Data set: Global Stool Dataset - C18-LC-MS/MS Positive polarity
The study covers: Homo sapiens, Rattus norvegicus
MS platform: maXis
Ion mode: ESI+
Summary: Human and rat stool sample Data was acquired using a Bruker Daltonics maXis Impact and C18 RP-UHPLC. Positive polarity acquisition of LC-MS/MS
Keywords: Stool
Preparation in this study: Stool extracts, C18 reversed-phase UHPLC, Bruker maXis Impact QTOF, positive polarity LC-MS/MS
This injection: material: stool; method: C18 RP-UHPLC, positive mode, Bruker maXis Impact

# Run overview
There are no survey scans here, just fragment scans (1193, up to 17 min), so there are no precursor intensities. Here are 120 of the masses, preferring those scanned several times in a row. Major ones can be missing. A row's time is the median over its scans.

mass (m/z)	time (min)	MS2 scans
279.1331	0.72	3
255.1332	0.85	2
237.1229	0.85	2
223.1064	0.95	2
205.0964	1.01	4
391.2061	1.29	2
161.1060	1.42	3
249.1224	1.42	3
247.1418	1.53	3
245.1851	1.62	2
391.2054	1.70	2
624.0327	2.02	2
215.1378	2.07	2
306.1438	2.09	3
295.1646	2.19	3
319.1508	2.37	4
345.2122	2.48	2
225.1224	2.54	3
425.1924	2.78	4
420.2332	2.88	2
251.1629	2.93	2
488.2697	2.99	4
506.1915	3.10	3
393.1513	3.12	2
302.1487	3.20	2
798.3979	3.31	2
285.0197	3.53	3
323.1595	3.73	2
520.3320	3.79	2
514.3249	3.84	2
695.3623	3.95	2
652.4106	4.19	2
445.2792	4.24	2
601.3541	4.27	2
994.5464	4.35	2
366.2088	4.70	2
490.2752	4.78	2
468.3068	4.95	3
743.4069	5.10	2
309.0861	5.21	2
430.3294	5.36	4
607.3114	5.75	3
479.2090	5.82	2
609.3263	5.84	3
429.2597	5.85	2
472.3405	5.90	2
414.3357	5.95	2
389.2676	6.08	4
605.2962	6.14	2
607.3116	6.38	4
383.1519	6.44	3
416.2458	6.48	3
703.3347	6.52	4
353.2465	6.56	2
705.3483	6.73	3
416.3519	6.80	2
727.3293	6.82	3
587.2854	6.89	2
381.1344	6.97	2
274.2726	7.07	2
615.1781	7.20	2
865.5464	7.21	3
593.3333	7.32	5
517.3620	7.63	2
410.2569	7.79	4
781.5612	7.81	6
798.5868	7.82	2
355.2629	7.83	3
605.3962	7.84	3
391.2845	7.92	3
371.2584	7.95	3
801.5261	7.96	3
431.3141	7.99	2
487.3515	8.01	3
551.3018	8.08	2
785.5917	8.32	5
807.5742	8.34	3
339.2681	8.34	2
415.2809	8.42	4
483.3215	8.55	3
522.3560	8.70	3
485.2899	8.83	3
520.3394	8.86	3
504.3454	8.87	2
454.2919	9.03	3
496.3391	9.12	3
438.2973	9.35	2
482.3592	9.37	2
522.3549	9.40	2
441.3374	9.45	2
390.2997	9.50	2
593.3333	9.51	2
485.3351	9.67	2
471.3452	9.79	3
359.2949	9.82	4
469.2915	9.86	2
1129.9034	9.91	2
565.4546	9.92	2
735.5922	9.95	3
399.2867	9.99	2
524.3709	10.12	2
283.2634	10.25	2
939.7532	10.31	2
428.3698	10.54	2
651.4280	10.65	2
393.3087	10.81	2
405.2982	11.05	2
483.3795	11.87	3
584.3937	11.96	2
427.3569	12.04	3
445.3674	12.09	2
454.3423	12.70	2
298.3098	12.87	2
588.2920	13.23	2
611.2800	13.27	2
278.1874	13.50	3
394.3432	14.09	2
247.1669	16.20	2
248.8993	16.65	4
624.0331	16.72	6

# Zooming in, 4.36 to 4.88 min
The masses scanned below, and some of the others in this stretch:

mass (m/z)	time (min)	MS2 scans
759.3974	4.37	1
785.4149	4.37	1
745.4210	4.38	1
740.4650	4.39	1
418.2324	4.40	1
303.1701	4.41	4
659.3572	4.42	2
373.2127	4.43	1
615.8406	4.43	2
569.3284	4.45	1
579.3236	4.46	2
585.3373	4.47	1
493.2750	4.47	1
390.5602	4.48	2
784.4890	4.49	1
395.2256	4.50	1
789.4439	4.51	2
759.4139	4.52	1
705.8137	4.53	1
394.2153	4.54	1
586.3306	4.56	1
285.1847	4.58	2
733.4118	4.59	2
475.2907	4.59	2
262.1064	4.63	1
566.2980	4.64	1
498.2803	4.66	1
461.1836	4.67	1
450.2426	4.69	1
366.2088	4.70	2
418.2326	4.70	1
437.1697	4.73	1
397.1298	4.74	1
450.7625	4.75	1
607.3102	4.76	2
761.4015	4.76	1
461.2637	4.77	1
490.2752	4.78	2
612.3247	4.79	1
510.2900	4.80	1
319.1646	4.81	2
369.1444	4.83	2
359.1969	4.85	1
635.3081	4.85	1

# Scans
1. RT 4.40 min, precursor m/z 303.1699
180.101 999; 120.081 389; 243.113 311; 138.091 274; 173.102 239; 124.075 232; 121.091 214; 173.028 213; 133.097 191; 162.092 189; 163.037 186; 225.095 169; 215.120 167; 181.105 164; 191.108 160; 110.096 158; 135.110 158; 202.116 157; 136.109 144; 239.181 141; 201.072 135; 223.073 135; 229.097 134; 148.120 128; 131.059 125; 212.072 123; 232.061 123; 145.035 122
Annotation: Tentative composition C17H23N2O3+.

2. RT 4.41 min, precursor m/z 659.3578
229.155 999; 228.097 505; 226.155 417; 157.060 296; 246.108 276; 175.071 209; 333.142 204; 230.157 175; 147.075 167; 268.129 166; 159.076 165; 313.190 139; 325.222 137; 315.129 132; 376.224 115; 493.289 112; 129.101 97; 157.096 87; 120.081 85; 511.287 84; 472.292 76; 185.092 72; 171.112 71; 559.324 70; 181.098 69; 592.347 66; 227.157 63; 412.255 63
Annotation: Small ions: 147.075 C5H11N2O3+, 120.081 C8H10N+. No formula scored well. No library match.

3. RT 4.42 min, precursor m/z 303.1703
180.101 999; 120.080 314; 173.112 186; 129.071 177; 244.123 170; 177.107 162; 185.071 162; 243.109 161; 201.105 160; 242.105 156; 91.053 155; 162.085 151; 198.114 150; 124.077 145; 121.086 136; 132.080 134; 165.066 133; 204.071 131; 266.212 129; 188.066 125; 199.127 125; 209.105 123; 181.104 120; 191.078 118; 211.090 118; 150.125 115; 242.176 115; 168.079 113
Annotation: Tentative composition C17H23N2O3+.

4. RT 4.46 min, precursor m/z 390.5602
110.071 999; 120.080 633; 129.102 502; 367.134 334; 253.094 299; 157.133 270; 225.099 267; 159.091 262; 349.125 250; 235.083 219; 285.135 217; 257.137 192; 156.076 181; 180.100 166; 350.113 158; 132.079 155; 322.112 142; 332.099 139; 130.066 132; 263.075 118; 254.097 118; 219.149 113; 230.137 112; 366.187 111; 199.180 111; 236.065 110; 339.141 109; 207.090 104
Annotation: Small ions: 159.091 C10H11N2+, 157.133 C8H17N2O+, 156.076 C6H10N3O2+, 129.102 C6H13N2O+, 120.080 C8H10N+. Possible markers: 159.091 (tryptophan immonium), 120.080 (phenylalanine immonium). No formula scored well. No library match.

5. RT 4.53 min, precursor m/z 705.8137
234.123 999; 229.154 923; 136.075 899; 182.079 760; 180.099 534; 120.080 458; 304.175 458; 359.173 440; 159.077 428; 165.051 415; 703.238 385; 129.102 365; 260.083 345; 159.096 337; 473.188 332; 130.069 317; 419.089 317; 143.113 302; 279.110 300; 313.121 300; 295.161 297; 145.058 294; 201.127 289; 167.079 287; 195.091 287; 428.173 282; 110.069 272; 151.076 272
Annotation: Small ions: 129.102 C6H13N2O+, 120.080 C8H10N+. Possible markers: 120.080 (phenylalanine immonium). No formula scored well. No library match.

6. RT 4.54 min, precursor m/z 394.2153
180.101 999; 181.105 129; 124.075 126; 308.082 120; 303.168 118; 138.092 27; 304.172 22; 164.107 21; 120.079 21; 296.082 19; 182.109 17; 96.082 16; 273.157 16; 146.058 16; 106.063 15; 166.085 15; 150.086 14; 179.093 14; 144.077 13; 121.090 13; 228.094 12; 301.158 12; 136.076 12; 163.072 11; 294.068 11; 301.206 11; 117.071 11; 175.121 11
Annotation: Tentative formulas, best first: C20H32N3O3S+ 0.13. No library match.

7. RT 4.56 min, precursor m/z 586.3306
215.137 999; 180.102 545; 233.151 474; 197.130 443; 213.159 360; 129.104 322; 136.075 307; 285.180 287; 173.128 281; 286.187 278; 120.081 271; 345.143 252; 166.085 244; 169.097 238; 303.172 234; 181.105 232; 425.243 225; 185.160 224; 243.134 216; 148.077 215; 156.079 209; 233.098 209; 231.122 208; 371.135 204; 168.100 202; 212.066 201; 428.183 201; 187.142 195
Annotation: Small ions: 156.079 C11H10N+, 120.081 C8H10N+. Possible markers: 120.081 (phenylalanine immonium). No formula scored well. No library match.

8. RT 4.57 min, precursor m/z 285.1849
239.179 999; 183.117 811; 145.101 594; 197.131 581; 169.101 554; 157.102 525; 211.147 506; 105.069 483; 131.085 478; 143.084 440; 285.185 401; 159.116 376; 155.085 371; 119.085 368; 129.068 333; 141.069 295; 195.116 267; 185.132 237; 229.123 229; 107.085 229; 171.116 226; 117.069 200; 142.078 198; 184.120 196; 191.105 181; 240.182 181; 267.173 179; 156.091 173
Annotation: Ion formula C19H25O2+; adduct and structure open. (p = 0.99).
Assigned peaks:
  105.069 = C8H9+
  107.085 = C8H11+
  117.069 = C9H9+
  119.085 = C9H11+
  131.085 = C10H11+
  141.069 = C11H9+
  142.078 = C11H10+•
  143.084 = C11H11+
  145.101 = C11H13+
  155.085 = C12H11+
  159.116 = C12H15+
  169.101 = C13H13+
  171.116 = C13H15+
  183.117 = C14H15+
  185.132 = C14H17+
  191.105 = C12H15O2+ (C7H10 lost)
  195.116 = C15H15+ (C4H10O2 lost)
  197.131 = C15H17+ (C4H8O2 lost)
  211.147 = C16H19+ (C3H6O2 lost)
  239.179 = C18H23+ (CH2O2 lost)
  267.173 = C19H23O+ (H2O lost)
  285.185 = C19H25O2+ (precursor)

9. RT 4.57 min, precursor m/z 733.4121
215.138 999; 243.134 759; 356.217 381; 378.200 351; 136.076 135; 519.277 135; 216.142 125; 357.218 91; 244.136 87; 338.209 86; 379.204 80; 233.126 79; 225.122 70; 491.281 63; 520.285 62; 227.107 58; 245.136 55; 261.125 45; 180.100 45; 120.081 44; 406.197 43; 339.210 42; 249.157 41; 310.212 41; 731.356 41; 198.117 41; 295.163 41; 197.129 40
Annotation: Likely formula C36H56N6O10 ([M+H]+, ion C36H57N6O10+). (p = 0.87). Class: Polypeptides.
Assigned peaks:
  120.081 = C8H10N+
  136.076 = C8H10NO+
  215.138 = C10H19N2O3+
  225.122 = C11H17N2O3+
  233.126 = C13H17N2O2+
  261.125 = C19H17O+
  295.163 = C15H23N2O4+
  338.209 = C22H28NO2+
  356.217 = C17H30N3O5+
  378.200 = C19H28N3O5+
  520.285 = C23H42N3O10+

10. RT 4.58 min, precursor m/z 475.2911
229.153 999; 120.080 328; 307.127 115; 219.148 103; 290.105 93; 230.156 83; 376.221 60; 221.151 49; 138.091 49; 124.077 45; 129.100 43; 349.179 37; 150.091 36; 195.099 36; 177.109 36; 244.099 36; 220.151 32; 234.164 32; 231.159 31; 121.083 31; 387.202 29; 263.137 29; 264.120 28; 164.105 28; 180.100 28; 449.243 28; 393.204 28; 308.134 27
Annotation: Likely formula C25H38N4O5 ([M+H]+, ion C25H39N4O5+). (p = 0.92).
Assigned peaks:
  120.080 = C8H10N+
  138.091 = C8H12NO+
  219.148 = C13H19N2O+
  229.153 = C11H21N2O3+
  307.127 = C15H19N2O5+
  376.221 = C20H30N3O4+ (C5H9NO lost)
Candidates for C25H38N4O5 [M+H]+, with the chance of each:
  CCC(C)C(NC(=O)C1CCCN1C(=O)C(Cc1ccccc1)NC(=O)C(N)C(C)C)C(=O)O (in silico) (0.12)
  CC(C)CC(NC(=O)C1CCCN1C(=O)C(Cc1ccccc1)NC(=O)C(N)C(C)C)C(=O)O (in silico) (0.05)
  something else (0.83)

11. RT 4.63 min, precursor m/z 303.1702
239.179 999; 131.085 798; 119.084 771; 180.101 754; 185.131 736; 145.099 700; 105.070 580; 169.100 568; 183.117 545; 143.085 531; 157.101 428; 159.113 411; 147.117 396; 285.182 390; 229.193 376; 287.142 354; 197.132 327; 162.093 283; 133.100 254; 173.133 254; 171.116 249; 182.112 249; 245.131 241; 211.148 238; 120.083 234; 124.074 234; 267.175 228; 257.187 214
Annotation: Tentative composition C17H23N2O3+. A better scan would help confirm this.

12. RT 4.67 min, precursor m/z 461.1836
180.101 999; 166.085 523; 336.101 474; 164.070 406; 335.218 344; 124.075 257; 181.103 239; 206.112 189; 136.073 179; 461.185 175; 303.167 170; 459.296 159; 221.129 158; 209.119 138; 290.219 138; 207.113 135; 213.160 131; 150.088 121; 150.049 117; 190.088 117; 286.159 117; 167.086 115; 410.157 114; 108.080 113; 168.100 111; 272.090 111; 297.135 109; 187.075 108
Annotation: Small ions: 124.075 C7H10NO+, 108.080 C7H10N+. No formula scored well. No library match.

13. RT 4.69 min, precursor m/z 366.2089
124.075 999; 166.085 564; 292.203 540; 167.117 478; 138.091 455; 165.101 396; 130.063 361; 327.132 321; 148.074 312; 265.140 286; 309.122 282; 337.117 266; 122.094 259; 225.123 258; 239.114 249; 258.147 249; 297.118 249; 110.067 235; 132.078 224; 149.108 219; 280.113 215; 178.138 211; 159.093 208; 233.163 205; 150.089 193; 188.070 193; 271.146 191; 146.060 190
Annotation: Small ions: 138.091 C8H12NO+. No formula scored well. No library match.

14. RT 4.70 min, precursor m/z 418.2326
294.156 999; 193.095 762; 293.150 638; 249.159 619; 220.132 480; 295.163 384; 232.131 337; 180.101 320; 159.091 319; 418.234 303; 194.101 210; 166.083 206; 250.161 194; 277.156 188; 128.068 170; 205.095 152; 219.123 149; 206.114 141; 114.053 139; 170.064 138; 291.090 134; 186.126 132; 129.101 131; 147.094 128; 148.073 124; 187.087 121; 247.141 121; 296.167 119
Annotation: Tentative composition C22H32N3O5+. (p = 0.53).
Assigned peaks:
  129.101 = C6H13N2O+
  159.091 = C10H11N2+
  180.101 = C10H14NO2+
  186.126 = C13H16N+
  187.087 = C11H11N2O+
  193.095 = C10H13N2O2+
  219.123 = C10H19O5+
  220.132 = C13H18NO2+
  249.159 = C14H21N2O2+
  277.156 = C20H21O+
  293.150 = C15H21N2O4+
  294.156 = C15H22N2O4+•
  295.163 = C15H23N2O4+
  418.234 = C22H32N3O5+ (precursor)

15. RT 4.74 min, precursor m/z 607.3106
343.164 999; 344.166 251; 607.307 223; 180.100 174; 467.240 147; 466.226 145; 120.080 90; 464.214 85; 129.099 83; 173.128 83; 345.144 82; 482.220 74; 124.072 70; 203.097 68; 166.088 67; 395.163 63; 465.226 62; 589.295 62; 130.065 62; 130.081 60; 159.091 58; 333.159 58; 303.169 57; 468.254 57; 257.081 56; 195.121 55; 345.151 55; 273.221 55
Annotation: Tentative composition C33H43N4O7+. (p = 0.62).
Assigned peaks:
  120.080 = C8H10N+
  130.065 = C9H8N+
  159.091 = C10H11N2+
  173.128 = C8H17N2O2+
  180.100 = C10H14NO2+
  195.121 = C8H19O5+
  273.221 = C19H29O+
  303.169 = C17H23N2O3+
  333.159 = C21H21N2O2+
  343.164 = C19H23N2O4+
  345.144 = C18H21N2O5+
  464.214 = C26H30N3O5+
  465.226 = C28H33O6+
  467.240 = C28H35O6+
  607.307 = C33H43N4O7+ (precursor)

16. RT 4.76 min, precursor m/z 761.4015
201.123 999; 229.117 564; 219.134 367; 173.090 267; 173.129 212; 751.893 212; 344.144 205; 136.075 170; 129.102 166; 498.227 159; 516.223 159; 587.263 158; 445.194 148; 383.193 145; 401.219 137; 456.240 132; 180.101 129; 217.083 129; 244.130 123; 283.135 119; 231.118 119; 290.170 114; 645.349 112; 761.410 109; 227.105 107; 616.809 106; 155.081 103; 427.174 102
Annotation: Small ions: 173.090 C7H13N2O3+, 129.102 C6H13N2O+. No formula scored well. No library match.

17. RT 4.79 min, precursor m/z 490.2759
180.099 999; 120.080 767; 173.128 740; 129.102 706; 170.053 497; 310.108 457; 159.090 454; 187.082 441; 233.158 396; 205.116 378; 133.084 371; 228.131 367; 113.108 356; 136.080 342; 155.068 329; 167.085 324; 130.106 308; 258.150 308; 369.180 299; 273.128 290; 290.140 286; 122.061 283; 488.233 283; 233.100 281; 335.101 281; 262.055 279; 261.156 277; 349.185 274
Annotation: Small ions: 159.090 C10H11N2+, 129.102 C6H13N2O+, 120.080 C8H10N+. Possible markers: 159.090 (tryptophan immonium), 120.080 (phenylalanine immonium). No formula scored well. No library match.

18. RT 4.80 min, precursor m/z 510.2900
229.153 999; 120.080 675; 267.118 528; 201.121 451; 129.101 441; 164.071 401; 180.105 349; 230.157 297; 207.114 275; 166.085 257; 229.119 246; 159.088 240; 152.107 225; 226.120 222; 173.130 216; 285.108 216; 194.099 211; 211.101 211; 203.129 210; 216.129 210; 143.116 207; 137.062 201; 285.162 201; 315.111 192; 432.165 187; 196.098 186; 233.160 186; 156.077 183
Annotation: Small ions: 152.107 C9H14NO+, 120.080 C8H10N+. Possible markers: 120.080 (phenylalanine immonium). No formula scored well. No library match.

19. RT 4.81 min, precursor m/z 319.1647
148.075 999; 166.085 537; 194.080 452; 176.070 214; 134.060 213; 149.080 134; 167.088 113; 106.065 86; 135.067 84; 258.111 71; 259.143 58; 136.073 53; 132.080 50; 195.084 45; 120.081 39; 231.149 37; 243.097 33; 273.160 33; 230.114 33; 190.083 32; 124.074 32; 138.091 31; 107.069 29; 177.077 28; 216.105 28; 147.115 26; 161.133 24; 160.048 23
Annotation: Likely formula C17H22N2O4 ([M+H]+, ion C17H23N2O4+). (p = 0.87).
Assigned peaks:
  106.065 = C7H8N+
  132.080 = C9H10N+
  134.060 = C8H8NO+
  148.075 = C9H10NO+
  166.085 = C9H12NO2+
  176.070 = C10H10NO2+
  194.080 = C10H12NO3+
  258.111 = C15H16NO3+ (C2H7NO lost)
  259.143 = C15H19N2O2+ (C2H4O2 lost)

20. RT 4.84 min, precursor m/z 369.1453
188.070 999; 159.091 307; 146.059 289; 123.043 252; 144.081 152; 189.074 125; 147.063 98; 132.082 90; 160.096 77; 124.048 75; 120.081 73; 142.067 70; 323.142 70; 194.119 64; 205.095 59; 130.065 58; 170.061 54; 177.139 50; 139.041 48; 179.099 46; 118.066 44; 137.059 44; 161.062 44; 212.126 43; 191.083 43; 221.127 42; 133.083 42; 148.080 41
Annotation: Likely formula C20H20N2O5 ([M+H]+, ion C20H21N2O5+). (p = 0.95). Class: Carboxylic acids and derivatives.
Assigned peaks:
  123.043 = C7H7O2+
  130.065 = C9H8N+
  137.059 = C8H9O2+
  144.081 = C10H10N+
  146.059 = C9H8NO+
  159.091 = C10H11N2+
  188.070 = C11H10NO2+
  205.095 = C11H13N2O2+
  221.127 = C12H17N2O2+
Candidates for C20H20N2O5 [M+H]+, with the chance of each:
  O=C(CCc1ccc(O)c(O)c1)NC(Cc1c[nH]c2ccccc12)C(=O)O (in silico) (0.20)
  something else (0.80)

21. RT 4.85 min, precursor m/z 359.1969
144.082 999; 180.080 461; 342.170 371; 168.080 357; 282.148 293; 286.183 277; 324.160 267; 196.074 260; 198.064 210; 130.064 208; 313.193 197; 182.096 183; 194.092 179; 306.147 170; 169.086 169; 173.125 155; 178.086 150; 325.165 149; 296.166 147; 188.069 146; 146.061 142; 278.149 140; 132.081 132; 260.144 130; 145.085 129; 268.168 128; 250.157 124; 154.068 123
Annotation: Likely formula C20H26N2O4 ([M+H]+, ion C20H27N2O4+).

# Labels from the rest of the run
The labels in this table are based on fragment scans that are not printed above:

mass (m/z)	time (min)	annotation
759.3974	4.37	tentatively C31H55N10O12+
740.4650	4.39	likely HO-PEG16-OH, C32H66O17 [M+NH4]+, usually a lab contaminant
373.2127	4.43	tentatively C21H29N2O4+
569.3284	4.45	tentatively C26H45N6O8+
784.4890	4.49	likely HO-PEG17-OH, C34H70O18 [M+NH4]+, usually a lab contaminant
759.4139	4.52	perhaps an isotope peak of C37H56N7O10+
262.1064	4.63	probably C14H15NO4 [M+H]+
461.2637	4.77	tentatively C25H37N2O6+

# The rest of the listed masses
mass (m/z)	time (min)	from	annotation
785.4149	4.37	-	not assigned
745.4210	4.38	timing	probably [M+Na]+ of the molecule that gives 740.4650 (likely HO-PEG16-OH), usually a lab contaminant
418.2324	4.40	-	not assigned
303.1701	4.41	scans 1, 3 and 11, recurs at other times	tentatively C17H23N2O3+ (perhaps background, or a peak's tail)
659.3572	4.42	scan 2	not assigned
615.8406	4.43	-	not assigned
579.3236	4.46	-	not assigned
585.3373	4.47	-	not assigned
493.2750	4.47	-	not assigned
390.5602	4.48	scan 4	not assigned
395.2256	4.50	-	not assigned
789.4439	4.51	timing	probably [M+Na]+ of the molecule that gives 784.4890 (likely HO-PEG17-OH), usually a lab contaminant
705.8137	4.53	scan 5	not assigned
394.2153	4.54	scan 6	not assigned
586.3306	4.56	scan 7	not assigned
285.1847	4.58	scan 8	C19H25O2+
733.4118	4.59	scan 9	probably C36H56N6O10 [M+H]+
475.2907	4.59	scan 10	probably C25H38N4O5 [M+H]+
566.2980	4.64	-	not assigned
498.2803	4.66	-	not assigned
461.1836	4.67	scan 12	not assigned
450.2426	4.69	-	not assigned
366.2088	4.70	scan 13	not assigned
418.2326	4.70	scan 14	tentatively C22H32N3O5+
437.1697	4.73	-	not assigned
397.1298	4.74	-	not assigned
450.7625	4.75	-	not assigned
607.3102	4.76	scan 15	tentatively C33H43N4O7+
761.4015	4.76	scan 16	not assigned
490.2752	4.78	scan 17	not assigned
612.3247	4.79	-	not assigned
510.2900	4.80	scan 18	not assigned
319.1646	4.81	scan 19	probably C17H22N2O4 [M+H]+
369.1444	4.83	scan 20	probably C20H20N2O5 [M+H]+
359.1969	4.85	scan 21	probably C20H26N2O4 [M+H]+
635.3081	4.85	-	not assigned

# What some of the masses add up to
- At 4.39 min, 2 masses probably come from one molecule, likely HO-PEG16-OH (C32H66O17), usually a lab contaminant: 740.4650 [M+NH4]+ and 745.4210 [M+Na]+.
- At 4.49 min, 2 masses probably come from one molecule, likely HO-PEG17-OH (C34H70O18), usually a lab contaminant: 784.4890 [M+NH4]+ and 789.4439 [M+Na]+.